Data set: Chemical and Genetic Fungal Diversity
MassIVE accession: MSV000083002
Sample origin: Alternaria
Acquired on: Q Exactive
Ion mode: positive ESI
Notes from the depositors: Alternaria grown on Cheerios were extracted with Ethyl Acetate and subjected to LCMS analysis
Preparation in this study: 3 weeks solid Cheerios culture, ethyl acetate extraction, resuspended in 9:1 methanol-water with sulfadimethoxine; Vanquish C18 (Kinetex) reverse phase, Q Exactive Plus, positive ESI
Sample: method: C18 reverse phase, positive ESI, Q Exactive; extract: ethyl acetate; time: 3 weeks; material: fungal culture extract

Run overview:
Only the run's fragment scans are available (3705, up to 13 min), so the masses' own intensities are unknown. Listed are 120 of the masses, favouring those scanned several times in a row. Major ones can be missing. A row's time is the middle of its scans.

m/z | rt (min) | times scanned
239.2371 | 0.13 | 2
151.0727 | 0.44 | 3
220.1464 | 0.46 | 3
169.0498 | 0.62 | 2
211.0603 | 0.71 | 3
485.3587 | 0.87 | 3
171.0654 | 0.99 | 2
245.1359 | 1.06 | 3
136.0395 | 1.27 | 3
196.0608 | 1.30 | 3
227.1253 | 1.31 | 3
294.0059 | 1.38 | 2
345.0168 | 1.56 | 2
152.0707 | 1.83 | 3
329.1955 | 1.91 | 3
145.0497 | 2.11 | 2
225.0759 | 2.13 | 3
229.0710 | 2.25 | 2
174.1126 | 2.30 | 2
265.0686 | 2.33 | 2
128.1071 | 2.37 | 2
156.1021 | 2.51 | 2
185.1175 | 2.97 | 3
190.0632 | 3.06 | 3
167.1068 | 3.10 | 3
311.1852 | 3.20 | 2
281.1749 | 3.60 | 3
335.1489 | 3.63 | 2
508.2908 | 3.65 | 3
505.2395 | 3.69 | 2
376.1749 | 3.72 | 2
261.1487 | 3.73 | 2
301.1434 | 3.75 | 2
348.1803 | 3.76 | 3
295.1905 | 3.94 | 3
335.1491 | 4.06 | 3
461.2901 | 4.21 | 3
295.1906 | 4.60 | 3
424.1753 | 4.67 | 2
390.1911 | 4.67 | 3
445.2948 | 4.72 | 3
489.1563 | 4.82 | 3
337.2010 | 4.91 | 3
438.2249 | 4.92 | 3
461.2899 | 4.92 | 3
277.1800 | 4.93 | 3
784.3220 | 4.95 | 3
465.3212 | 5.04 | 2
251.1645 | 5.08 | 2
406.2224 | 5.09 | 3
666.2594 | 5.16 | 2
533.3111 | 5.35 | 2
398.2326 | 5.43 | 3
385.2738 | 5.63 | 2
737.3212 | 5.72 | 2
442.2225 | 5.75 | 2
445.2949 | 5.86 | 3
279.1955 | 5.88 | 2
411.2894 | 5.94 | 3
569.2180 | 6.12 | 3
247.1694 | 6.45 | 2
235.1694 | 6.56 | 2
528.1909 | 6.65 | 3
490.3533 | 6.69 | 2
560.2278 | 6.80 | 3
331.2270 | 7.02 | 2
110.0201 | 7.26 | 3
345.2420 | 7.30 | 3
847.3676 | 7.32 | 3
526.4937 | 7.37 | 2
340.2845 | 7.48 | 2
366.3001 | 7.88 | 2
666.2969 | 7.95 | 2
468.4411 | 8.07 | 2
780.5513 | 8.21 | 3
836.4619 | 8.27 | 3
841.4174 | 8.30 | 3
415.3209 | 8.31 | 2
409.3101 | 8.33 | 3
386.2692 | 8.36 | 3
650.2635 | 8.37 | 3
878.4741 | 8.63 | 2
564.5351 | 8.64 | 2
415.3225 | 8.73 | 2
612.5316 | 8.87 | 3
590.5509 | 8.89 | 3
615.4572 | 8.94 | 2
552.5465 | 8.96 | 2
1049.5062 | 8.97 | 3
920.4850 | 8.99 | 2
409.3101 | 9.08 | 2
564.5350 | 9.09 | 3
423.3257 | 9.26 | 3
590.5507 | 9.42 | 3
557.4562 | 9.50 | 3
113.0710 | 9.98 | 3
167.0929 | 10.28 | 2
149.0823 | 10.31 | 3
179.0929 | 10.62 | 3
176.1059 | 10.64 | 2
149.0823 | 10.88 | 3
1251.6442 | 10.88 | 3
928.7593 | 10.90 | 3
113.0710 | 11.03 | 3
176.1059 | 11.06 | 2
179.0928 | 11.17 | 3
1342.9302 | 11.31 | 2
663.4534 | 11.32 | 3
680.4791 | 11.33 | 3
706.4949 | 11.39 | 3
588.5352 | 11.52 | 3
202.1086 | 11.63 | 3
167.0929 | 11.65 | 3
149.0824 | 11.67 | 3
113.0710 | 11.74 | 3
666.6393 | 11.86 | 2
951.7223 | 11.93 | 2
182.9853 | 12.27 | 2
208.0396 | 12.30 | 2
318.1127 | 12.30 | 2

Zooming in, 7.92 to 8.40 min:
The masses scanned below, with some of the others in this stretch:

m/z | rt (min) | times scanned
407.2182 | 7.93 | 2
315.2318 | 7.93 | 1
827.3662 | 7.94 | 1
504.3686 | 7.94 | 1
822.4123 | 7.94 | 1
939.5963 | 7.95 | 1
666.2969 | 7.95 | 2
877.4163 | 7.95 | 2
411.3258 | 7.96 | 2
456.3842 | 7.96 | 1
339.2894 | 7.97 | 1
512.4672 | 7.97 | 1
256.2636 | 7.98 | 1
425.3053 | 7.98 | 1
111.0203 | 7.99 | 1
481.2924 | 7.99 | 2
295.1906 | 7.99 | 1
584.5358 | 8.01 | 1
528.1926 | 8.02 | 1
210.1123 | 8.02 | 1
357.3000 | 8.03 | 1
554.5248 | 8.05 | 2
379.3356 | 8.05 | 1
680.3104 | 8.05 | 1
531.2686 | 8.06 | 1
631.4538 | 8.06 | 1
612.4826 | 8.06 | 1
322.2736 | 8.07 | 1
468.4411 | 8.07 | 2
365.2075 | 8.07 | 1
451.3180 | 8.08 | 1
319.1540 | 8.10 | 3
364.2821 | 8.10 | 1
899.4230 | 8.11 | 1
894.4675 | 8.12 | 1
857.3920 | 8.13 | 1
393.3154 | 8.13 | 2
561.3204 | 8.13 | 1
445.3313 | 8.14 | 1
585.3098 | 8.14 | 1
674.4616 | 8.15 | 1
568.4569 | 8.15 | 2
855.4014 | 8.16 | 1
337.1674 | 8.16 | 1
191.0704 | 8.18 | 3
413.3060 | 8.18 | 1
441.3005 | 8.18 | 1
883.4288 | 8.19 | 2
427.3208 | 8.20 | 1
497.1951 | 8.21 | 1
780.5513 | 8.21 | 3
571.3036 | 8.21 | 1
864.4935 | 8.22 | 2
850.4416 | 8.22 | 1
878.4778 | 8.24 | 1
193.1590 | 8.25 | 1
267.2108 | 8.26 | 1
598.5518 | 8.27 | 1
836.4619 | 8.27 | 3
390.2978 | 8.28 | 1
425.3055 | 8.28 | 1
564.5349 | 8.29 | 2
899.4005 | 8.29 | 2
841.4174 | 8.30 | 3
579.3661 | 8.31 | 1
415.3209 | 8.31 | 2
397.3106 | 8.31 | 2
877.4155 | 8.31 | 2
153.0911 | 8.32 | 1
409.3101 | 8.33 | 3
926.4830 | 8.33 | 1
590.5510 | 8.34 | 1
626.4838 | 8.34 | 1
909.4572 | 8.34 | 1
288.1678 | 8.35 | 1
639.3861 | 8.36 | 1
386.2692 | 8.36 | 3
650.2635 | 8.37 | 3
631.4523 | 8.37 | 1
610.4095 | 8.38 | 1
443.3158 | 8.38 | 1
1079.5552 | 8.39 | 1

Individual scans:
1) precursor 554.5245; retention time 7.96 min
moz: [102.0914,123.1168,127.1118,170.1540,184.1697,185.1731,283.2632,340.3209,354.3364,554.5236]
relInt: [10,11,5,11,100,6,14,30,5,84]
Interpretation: Ranked ion formulas (unconfirmed): C33H68N3O3+, score 0.86. Top candidate: [M+H]+ of C33H67N3O3. If C33H68N3O3+: peaks explained: 354.3364 C22H44NO2+, 340.3209 C21H42NO2+, 283.2632 C18H35O2+, 184.1697 C11H22NO+, 170.1540 C10H20NO+, 127.1118 C8H15O+, 123.1168 C9H15+, 102.0914 C5H12NO+.

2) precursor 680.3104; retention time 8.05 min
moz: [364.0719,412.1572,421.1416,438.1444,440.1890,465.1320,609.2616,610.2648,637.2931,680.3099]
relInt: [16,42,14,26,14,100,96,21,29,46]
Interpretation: No confident match or formula.

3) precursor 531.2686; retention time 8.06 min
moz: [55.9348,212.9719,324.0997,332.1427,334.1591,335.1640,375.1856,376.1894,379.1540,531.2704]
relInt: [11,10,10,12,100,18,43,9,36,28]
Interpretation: Not annotated.

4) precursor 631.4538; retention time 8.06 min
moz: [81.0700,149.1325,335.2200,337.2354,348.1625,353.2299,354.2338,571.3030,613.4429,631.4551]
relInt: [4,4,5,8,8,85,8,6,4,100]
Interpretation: Likely formula C36H64O7 ([M+Na]+, ion C36H64NaO7+). This scan alone may not settle the call. (p = 0.74).
Peak formulas, by exact mass: 631.4551 C36H64NaO7+ precursor; 613.4429 C36H62NaO6+ (H2O lost); 353.2299 C18H34NaO5+; 337.2354 C18H34NaO4+; 335.2200 C18H32NaO4+; 149.1325 C11H17+; 81.0700 C6H9+

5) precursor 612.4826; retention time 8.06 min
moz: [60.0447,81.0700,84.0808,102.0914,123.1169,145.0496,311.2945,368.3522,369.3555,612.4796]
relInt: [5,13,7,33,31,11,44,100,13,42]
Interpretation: Tentative composition C35H66NO7+. (p = 0.62).
Peak formulas, by exact mass: 612.4796 C35H66NO7+ precursor; 368.3522 C23H46NO2+; 311.2945 C20H39O2+; 145.0496 C6H9O4+; 123.1169 C9H15+; 102.0914 C5H12NO+; 84.0808 C5H10N+; 81.0700 C6H9+; 60.0447 C2H6NO+
Structure candidates for C35H65NO7 [M+H]+, most likely first: CCCCCCCCCCCCCCCCCC(=O)OCCN1C(C)(C)CC(OC(=O)CCC(=O)OCCO)CC1(C)C (in silico): 0.20; none of these: 0.80

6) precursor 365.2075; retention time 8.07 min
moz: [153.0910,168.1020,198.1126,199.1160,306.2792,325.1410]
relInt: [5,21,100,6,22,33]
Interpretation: Tentative composition C22H30NaO3+. Another ion of the same compound would help confirm this. Much of the strong signal is not assigned to this ion.

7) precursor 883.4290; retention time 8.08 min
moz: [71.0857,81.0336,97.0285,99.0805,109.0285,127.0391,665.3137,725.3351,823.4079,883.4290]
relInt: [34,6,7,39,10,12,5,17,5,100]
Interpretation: Tentative composition C42H68NaO18+. This scan alone may not settle the call. (p = 0.73).
Peak formulas, by exact mass: 883.4290 C42H68NaO18+ precursor; 823.4079 C40H64NaO16+ (C2H4O2 lost); 725.3351 C34H54NaO15+; 665.3137 C32H50NaO13+; 127.0391 C6H7O3+; 109.0285 C6H5O2+; 99.0805 C6H11O+; 97.0285 C5H5O2+; 81.0336 C5H5O+; 71.0857 C5H11+

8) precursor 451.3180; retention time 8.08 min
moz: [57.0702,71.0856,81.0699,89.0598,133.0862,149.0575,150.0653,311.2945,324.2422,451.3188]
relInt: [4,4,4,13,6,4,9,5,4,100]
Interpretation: Likely formula C28H44O3 ([M+Na]+, ion C28H44NaO3+). (p = 0.78).
Peak formulas, by exact mass: 451.3188 C28H44NaO3+ precursor; 324.2422 C21H33NaO+•; 311.2945 C20H39O2+; 149.0575 C7H10NaO2+; 81.0699 C6H9+; 71.0856 C5H11+; 57.0702 C4H9+

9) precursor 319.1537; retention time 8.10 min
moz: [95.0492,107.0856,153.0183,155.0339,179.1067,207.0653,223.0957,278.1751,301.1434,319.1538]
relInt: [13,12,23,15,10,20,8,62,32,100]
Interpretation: Likely formula C18H22O5 ([M+H]+, ion C18H23O5+). (p = 0.85).
Peak formulas, by exact mass: 319.1538 C18H23O5+ precursor; 301.1434 C18H21O4+ (H2O lost); 223.0957 C12H15O4+ (C6H8O lost); 207.0653 C11H11O4+; 179.1067 C11H15O2+; 155.0339 C7H7O4+; 153.0183 C7H5O4+; 107.0856 C8H11+; 95.0492 C6H7O+

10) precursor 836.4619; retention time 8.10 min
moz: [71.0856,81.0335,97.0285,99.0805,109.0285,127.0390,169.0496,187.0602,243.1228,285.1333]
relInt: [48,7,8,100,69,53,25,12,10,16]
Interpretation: Low-mass fragments fit 169.0496 C8H9O4+, 127.0390 C6H7O3+, 109.0285 C6H5O2+, 99.0805 C6H11O+, 97.0285 C5H5O2+, 81.0335 C5H5O+, 71.0856 C5H11+.

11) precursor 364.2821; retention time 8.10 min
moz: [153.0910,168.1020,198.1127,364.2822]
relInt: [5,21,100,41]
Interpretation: Likely formula C20H39NO3 ([M+Na]+, ion C20H39NNaO3+).

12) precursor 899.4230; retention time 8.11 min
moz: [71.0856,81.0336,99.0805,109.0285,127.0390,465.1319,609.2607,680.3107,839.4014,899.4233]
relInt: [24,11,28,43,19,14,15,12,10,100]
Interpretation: Tentative composition C42H68NaO19+. (p = 0.51).
Peak formulas, by exact mass: 899.4233 C42H68NaO19+ precursor; 839.4014 C40H64NaO17+ (C2H4O2 lost); 609.2607 C23H45O18+; 127.0390 C6H7O3+; 109.0285 C6H5O2+; 99.0805 C6H11O+; 81.0336 C5H5O+; 71.0856 C5H11+

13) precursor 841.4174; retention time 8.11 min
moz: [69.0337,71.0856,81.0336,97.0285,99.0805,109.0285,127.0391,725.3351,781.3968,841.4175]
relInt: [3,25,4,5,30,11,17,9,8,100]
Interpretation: Tentative composition C40H66NaO17+. (p = 0.64).
Peak formulas, by exact mass: 841.4175 C40H66NaO17+ precursor; 781.3968 C38H62NaO15+ (C2H4O2 lost); 725.3351 C34H54NaO15+; 127.0391 C6H7O3+; 109.0285 C6H5O2+; 99.0805 C6H11O+; 97.0285 C5H5O2+; 81.0336 C5H5O+; 71.0856 C5H11+; 69.0337 C4H5O+

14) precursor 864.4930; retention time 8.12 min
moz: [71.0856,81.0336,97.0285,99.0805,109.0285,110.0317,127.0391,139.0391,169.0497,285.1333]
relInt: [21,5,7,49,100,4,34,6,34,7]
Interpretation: Low-mass fragments fit 169.0497 C8H9O4+, 139.0391 C7H7O3+, 127.0391 C6H7O3+, 109.0285 C6H5O2+, 99.0805 C6H11O+, 97.0285 C5H5O2+, 81.0336 C5H5O+, 71.0856 C5H11+.

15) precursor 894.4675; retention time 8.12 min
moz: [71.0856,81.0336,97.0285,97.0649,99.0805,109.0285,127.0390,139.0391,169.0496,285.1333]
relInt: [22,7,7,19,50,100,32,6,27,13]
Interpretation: Tentative composition C42H72NO19+. (p = 0.55).
Peak formulas, by exact mass: 285.1333 C14H21O6+; 169.0496 C8H9O4+; 139.0391 C7H7O3+; 127.0390 C6H7O3+; 109.0285 C6H5O2+; 99.0805 C6H11O+; 97.0649 C6H9O+; 97.0285 C5H5O2+; 81.0336 C5H5O+; 71.0856 C5H11+

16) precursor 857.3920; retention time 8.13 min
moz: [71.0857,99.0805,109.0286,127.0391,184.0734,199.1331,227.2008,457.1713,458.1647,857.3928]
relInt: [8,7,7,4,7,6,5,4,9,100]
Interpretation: Low-mass fragments fit 127.0391 C6H7O3+, 109.0286 C6H5O2+, 99.0805 C6H11O+, 71.0857 C5H11+.

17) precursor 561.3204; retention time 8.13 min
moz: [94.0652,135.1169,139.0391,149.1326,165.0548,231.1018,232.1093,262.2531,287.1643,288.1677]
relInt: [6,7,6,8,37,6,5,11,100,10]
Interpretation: Low-mass fragments fit 149.1326 C11H17+, 139.0391 C7H7O3+, 135.1169 C10H15+, 94.0652 C6H8N+. Ranked ion formulas (unconfirmed): C27H49N2O8S+, score 0.30.

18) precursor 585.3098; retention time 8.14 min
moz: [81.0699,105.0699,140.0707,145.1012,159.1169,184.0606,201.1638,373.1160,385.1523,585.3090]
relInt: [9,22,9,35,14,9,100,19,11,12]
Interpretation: Low-mass fragments fit 159.1169 C12H15+, 145.1012 C11H13+, 140.0707 C7H10NO2+, 105.0699 C8H9+, 81.0699 C6H9+.

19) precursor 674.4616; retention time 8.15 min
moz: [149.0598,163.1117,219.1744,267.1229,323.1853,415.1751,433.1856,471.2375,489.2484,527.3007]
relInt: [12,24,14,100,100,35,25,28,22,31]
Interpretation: [M+NH4]+ of C39H60O8, probably CC(C)(C)c1cc(CCC(=O)OCC(CO)(CO)COC(=O)CCc2cc(C(C)(C)C)c(O)c(C(C)(C)C)c2)cc(C(C)(C)C)c1O. (p = 0.76). Class: Benzene and substituted derivatives.
Peak formulas, by exact mass: 489.2484 C27H37O8+; 433.1856 C23H29O8+; 323.1853 C18H27O5+; 267.1229 C14H19O5+; 219.1744 C15H23O+ (*Cc1cc(C(C)(C)C)c(O)c(C(C)(C)C)c1); 163.1117 C11H15O+; 149.0598 C9H9O2+
Structure candidates for C39H60O8 [M+NH4]+, most likely first: CC(C)(C)c1cc(CCC(=O)OCC(CO)(CO)COC(=O)CCc2cc(C(C)(C)C)c(O)c(C(C)(C)C)c2)cc(C(C)(C)C)c1O: 0.76; none of these: 0.24

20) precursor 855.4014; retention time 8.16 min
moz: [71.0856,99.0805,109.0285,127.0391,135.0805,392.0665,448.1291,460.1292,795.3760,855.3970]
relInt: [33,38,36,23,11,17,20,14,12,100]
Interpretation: Low-mass fragments fit 135.0805 C9H11O+, 127.0391 C6H7O3+, 109.0285 C6H5O2+, 99.0805 C6H11O+, 71.0856 C5H11+.

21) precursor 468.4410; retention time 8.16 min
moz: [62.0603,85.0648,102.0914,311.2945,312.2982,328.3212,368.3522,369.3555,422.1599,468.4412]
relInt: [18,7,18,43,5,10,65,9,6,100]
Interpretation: [M+H]+ of C29H57NO3; probably CCCCCCCCCCCCCCCCCC(=O)OCCN1C(C)(C)CC(O)CC1(C)C or a near isomer. (p = 0.70). Class: Fatty Acyls.
Peak formulas, by exact mass: 468.4412 C29H58NO3+ precursor; 368.3522 C23H46NO2+; 328.3212 C20H42NO2+; 311.2945 C20H39O2+; 102.0914 C5H12NO+; 85.0648 C5H9O+; 62.0603 C2H8NO+

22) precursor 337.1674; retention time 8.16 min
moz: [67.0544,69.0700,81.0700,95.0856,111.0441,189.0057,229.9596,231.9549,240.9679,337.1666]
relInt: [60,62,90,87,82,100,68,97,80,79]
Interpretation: Probably not a sample metabolite as such: nickel adduct ion, NiC18H31O2+. This scan alone may not settle the call. (p = 0.93)

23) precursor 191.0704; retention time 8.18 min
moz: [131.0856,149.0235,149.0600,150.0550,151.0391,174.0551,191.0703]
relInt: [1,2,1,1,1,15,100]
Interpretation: Probably not a sample metabolite as such: calcium adduct ion, CaC5H15N2O3+. This scan alone may not settle the call. (p = 0.73)

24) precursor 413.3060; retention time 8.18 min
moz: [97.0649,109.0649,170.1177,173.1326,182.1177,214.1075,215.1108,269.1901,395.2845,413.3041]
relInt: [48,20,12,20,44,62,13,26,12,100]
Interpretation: Tentative composition C27H41O3+.

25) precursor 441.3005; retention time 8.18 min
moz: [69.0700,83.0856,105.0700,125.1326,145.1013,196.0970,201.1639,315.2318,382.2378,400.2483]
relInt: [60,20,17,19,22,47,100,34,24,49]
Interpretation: Likely formula C28H40O4 ([M+H]+, ion C28H41O4+). (p = 0.83).
Peak formulas, by exact mass: 315.2318 C21H31O2+; 201.1639 C15H21+; 145.1013 C11H13+; 125.1326 C9H17+; 105.0700 C8H9+; 83.0856 C6H11+; 69.0700 C5H9+

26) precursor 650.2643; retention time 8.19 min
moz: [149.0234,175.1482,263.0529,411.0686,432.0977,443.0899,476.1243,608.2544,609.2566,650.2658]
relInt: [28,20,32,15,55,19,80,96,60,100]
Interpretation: Tentative composition C34H42NaO11+. What was isolated is the M+1 isotope of that ion.

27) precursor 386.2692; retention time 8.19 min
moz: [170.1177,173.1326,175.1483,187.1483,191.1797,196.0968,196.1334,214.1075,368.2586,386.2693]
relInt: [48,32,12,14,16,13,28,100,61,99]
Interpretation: Likely formula C24H35NO3 ([M+H]+, ion C24H36NO3+). (p = 0.91).
Peak formulas, by exact mass: 386.2693 C24H36NO3+ precursor; 368.2586 C24H34NO2+ (H2O lost); 196.1334 C11H18NO2+; 196.0968 C10H14NO3+; 191.1797 C14H23+; 187.1483 C14H19+; 175.1483 C13H19+; 173.1326 C13H17+; 170.1177 C9H16NO2+

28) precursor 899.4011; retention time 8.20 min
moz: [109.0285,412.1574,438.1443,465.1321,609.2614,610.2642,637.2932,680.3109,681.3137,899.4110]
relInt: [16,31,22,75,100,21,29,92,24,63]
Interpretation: Low-mass fragments fit 109.0285 C6H5O2+.

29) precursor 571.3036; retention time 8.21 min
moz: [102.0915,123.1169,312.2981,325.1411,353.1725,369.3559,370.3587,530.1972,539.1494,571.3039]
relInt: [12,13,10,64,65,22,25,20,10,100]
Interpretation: Low-mass fragments fit 123.1169 C9H15+, 102.0915 C5H12NO+.

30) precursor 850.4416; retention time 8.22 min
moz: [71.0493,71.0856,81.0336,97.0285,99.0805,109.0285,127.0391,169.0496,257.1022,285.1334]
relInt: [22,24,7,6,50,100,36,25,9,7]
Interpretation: Tentative composition C40H68NO18+. (p = 0.58).
Peak formulas, by exact mass: 285.1334 C14H21O6+; 257.1022 C12H17O6+; 169.0496 C8H9O4+; 127.0391 C6H7O3+; 109.0285 C6H5O2+; 99.0805 C6H11O+; 97.0285 C5H5O2+; 81.0336 C5H5O+; 71.0856 C5H11+; 71.0493 C4H7O+

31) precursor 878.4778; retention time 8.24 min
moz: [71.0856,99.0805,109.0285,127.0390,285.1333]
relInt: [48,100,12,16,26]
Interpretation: Tentative composition C42H72NO18+. (p = 0.57).
Peak formulas, by exact mass: 285.1333 C14H21O6+; 127.0390 C6H7O3+; 109.0285 C6H5O2+; 99.0805 C6H11O+; 71.0856 C5H11+

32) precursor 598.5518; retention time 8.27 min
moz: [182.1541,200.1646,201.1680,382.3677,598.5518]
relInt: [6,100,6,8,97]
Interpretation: Tentative composition C35H72N3O4+. (p = 0.50).
Peak formulas, by exact mass: 598.5518 C35H72N3O4+ precursor; 382.3677 C24H48NO2+; 200.1646 C11H22NO2+; 182.1541 C11H20NO+

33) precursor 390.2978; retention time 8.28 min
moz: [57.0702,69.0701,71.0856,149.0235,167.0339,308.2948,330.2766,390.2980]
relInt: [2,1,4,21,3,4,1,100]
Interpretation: Tentative composition C22H41NNaO3+.

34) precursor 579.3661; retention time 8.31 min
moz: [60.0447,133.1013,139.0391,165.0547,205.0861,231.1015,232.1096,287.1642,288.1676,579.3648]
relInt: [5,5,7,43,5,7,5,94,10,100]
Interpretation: Low-mass fragments fit 139.0391 C7H7O3+, 133.1013 C10H13+, 60.0447 C2H6NO+.

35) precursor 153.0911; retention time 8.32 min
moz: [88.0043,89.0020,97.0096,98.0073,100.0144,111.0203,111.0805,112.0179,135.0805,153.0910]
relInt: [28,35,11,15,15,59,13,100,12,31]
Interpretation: Ion formula C9H13O2+; adduct and structure open. This scan alone may not settle the call. Much of the strong signal is not assigned to this ion.

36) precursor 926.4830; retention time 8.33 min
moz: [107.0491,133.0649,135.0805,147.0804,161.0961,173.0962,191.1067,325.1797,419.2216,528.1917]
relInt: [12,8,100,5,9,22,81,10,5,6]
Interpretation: [M+NH4]+ of C57H64O10; best candidate, uncertain: CC(C)(c1ccc(OCC(O)COc2ccc(C(C)(C)c3ccc(OCC4CO4)cc3)cc2)cc1)c1ccc(OCC(O)COc2ccc(C(C)(C)c3ccc(OCC4CO4)cc3)cc2)cc1. (p = 0.65). Class: Benzene and substituted derivatives.
Peak formulas, by exact mass: 419.2216 C27H31O4+; 325.1797 C21H25O3+; 191.1067 C12H15O2+; 173.0962 C12H13O+; 161.0961 C11H13O+; 147.0804 C10H11O+; 135.0805 C9H11O+; 133.0649 C9H9O+; 107.0491 C7H7O+
Structure candidates for C57H64O10 [M+NH4]+, most likely first: CC(C)(c1ccc(OCC(O)COc2ccc(C(C)(C)c3ccc(OCC4CO4)cc3)cc2)cc1)c1ccc(OCC(O)COc2ccc(C(C)(C)c3ccc(OCC4CO4)cc3)cc2)cc1: 0.65; none of these: 0.35

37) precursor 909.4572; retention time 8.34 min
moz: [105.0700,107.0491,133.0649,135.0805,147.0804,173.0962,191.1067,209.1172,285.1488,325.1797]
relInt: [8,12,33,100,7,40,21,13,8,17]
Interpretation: Appears at about the same time as scan 36, and together they fit one molecule, C57H64O10, as [M+NH4]+ there and [M+H]+ here. [M+H]+ of C57H64O10; best candidate, uncertain: CC(C)(c1ccc(OCC(O)COc2ccc(C(C)(C)c3ccc(OCC4CO4)cc3)cc2)cc1)c1ccc(OCC(O)COc2ccc(C(C)(C)c3ccc(OCC4CO4)cc3)cc2)cc1. (p = 0.56).
Peak formulas, by exact mass: 325.1797 C21H25O3+; 285.1488 C18H21O3+; 209.1172 C12H17O3+; 191.1067 C12H15O2+; 173.0962 C12H13O+; 147.0804 C10H11O+; 135.0805 C9H11O+; 133.0649 C9H9O+; 107.0491 C7H7O+; 105.0700 C8H9+
Structure candidates for C57H64O10 [M+H]+, most likely first: CC(C)(c1ccc(OCC(O)COc2ccc(C(C)(C)c3ccc(OCC4CO4)cc3)cc2)cc1)c1ccc(OCC(O)COc2ccc(C(C)(C)c3ccc(OCC4CO4)cc3)cc2)cc1: 0.56; none of these: 0.44

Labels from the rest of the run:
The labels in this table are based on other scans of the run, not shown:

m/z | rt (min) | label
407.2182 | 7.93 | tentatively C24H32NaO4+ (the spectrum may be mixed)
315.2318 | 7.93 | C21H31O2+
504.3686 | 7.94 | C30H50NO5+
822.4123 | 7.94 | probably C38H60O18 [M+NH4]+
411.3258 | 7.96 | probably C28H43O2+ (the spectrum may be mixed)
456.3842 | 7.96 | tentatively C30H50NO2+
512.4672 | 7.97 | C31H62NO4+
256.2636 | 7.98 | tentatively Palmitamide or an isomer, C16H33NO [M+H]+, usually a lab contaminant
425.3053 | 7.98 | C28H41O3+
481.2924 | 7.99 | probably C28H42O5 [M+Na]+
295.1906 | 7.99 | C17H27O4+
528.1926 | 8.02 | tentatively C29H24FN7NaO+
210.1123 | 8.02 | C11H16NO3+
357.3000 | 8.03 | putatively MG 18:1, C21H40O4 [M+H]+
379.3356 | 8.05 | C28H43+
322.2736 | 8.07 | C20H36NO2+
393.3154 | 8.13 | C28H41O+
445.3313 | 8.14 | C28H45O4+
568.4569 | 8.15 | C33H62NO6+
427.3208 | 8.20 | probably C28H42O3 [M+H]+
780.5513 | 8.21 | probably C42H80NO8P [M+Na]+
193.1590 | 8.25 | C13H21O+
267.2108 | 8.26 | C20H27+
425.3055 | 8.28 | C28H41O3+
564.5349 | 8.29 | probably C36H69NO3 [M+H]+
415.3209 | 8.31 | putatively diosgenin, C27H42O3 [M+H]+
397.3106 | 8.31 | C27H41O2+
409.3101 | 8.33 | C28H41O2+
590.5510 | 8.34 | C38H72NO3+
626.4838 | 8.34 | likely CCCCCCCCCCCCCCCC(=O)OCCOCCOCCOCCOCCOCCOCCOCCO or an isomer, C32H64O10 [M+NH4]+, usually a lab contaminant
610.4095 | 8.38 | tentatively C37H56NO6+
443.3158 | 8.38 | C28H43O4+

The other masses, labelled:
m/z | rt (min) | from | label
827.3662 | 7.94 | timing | probably [M+Na]+ of the molecule that gives 822.4123 (C38H60O18)
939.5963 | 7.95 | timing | probably [2M+Na]+ of the molecule that gives 481.2924 (C28H42O5)
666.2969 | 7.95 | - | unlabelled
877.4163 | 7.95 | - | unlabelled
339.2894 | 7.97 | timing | probably [M+H-H2O]+ of the molecule that gives 357.3000 (putatively MG 18:1)
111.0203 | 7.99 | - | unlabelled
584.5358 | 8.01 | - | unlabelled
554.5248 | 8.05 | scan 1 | unlabelled
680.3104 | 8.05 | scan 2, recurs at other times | unlabelled (perhaps background, or a peak's tail)
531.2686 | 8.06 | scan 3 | unlabelled
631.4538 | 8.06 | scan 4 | probably C36H64O7 [M+Na]+
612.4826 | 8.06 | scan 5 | tentatively C35H66NO7+
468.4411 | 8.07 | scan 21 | likely CCCCCCCCCCCCCCCCCC(=O)OCCN1C(C)(C)CC(O)CC1(C)C or an isomer, C29H57NO3 [M+H]+, usually a lab contaminant
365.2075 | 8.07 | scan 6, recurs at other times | tentatively C22H30NaO3+ (the spectrum may be mixed) (perhaps background, or a peak's tail)
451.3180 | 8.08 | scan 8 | probably C28H44O3 [M+Na]+
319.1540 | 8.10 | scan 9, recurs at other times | probably C18H22O5 [M+H]+ (perhaps background, or a peak's tail)
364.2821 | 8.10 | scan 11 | probably C20H39NO3 [M+Na]+
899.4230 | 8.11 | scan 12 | tentatively C42H68NaO19+
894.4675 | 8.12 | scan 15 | tentatively C42H72NO19+
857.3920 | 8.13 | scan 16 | unlabelled
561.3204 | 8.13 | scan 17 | unlabelled
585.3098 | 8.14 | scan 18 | unlabelled
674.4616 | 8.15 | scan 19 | likely CC(C)(C)c1cc(CCC(=O)OCC(CO)(CO)COC(=O)CCc2cc(C(C)(C)C)c(O)c(C(C)(C)C)c2)cc(C(C)(C)C)c1O, C39H60O8 [M+NH4]+, usually a lab contaminant
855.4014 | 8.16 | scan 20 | unlabelled
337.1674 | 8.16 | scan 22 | probably a nickel adduct ion
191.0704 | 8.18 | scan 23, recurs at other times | probably a calcium adduct ion (perhaps background, or a peak's tail)
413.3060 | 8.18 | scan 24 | tentatively C27H41O3+
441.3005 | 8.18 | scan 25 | probably C28H40O4 [M+H]+
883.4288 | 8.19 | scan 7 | tentatively C42H68NaO18+
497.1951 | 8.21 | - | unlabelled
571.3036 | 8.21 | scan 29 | unlabelled
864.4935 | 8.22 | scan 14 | unlabelled
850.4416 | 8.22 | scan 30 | tentatively C40H68NO18+
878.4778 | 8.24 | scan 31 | tentatively C42H72NO18+
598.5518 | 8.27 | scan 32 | tentatively C35H72N3O4+
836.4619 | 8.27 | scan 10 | unlabelled
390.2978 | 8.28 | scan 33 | tentatively C22H41NNaO3+
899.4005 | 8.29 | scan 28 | unlabelled
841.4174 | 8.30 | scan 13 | tentatively C40H66NaO17+
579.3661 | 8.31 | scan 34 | unlabelled
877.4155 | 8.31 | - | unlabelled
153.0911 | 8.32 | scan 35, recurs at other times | probably C9H13O2+ (the spectrum may be mixed) (perhaps background, or a peak's tail)
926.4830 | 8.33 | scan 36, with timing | probably [M+NH4]+ of the molecule that gives 909.4572 (C57H64O10), usually a lab contaminant
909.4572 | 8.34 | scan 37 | tentatively CC(C)(c1ccc(OCC(O)COc2ccc(C(C)(C)c3ccc(OCC4CO4)cc3)cc2)cc1)c1ccc(OCC(O)COc2ccc(C(C)(C)c3ccc(OCC4CO4)cc3)cc2)cc1, C57H64O10 [M+H]+, usually a lab contaminant
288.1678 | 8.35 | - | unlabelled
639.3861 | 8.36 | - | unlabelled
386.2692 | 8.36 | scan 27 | probably C24H35NO3 [M+H]+
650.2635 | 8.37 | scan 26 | perhaps an isotope peak of C34H42NaO11+
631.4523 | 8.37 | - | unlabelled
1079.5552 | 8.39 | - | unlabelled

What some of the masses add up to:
- At 7.94 min, 2 masses probably come from one molecule, C38H60O18: 822.4123 [M+NH4]+ and 827.3662 [M+Na]+.
- At 7.99 min, 2 masses probably come from one molecule, C28H42O5: 481.2924 [M+Na]+ and 939.5963 [2M+Na]+.
- At 8.03 min, 2 masses probably come from one molecule, putatively MG 18:1 (C21H40O4): 357.3000 [M+H]+ and 339.2894 [M+H-H2O]+.
- At 8.34 min, 2 masses probably come from one molecule, tentatively CC(C)(c1ccc(OCC(O)COc2ccc(C(C)(C)c3ccc(OCC4CO4)cc3)cc2)cc1)c1ccc(OCC(O)COc2ccc(C(C)(C)c3ccc(OCC4CO4)cc3)cc2)cc1 (C57H64O10), usually a lab contaminant: 909.4572 [M+H]+ and 926.4830 [M+NH4]+.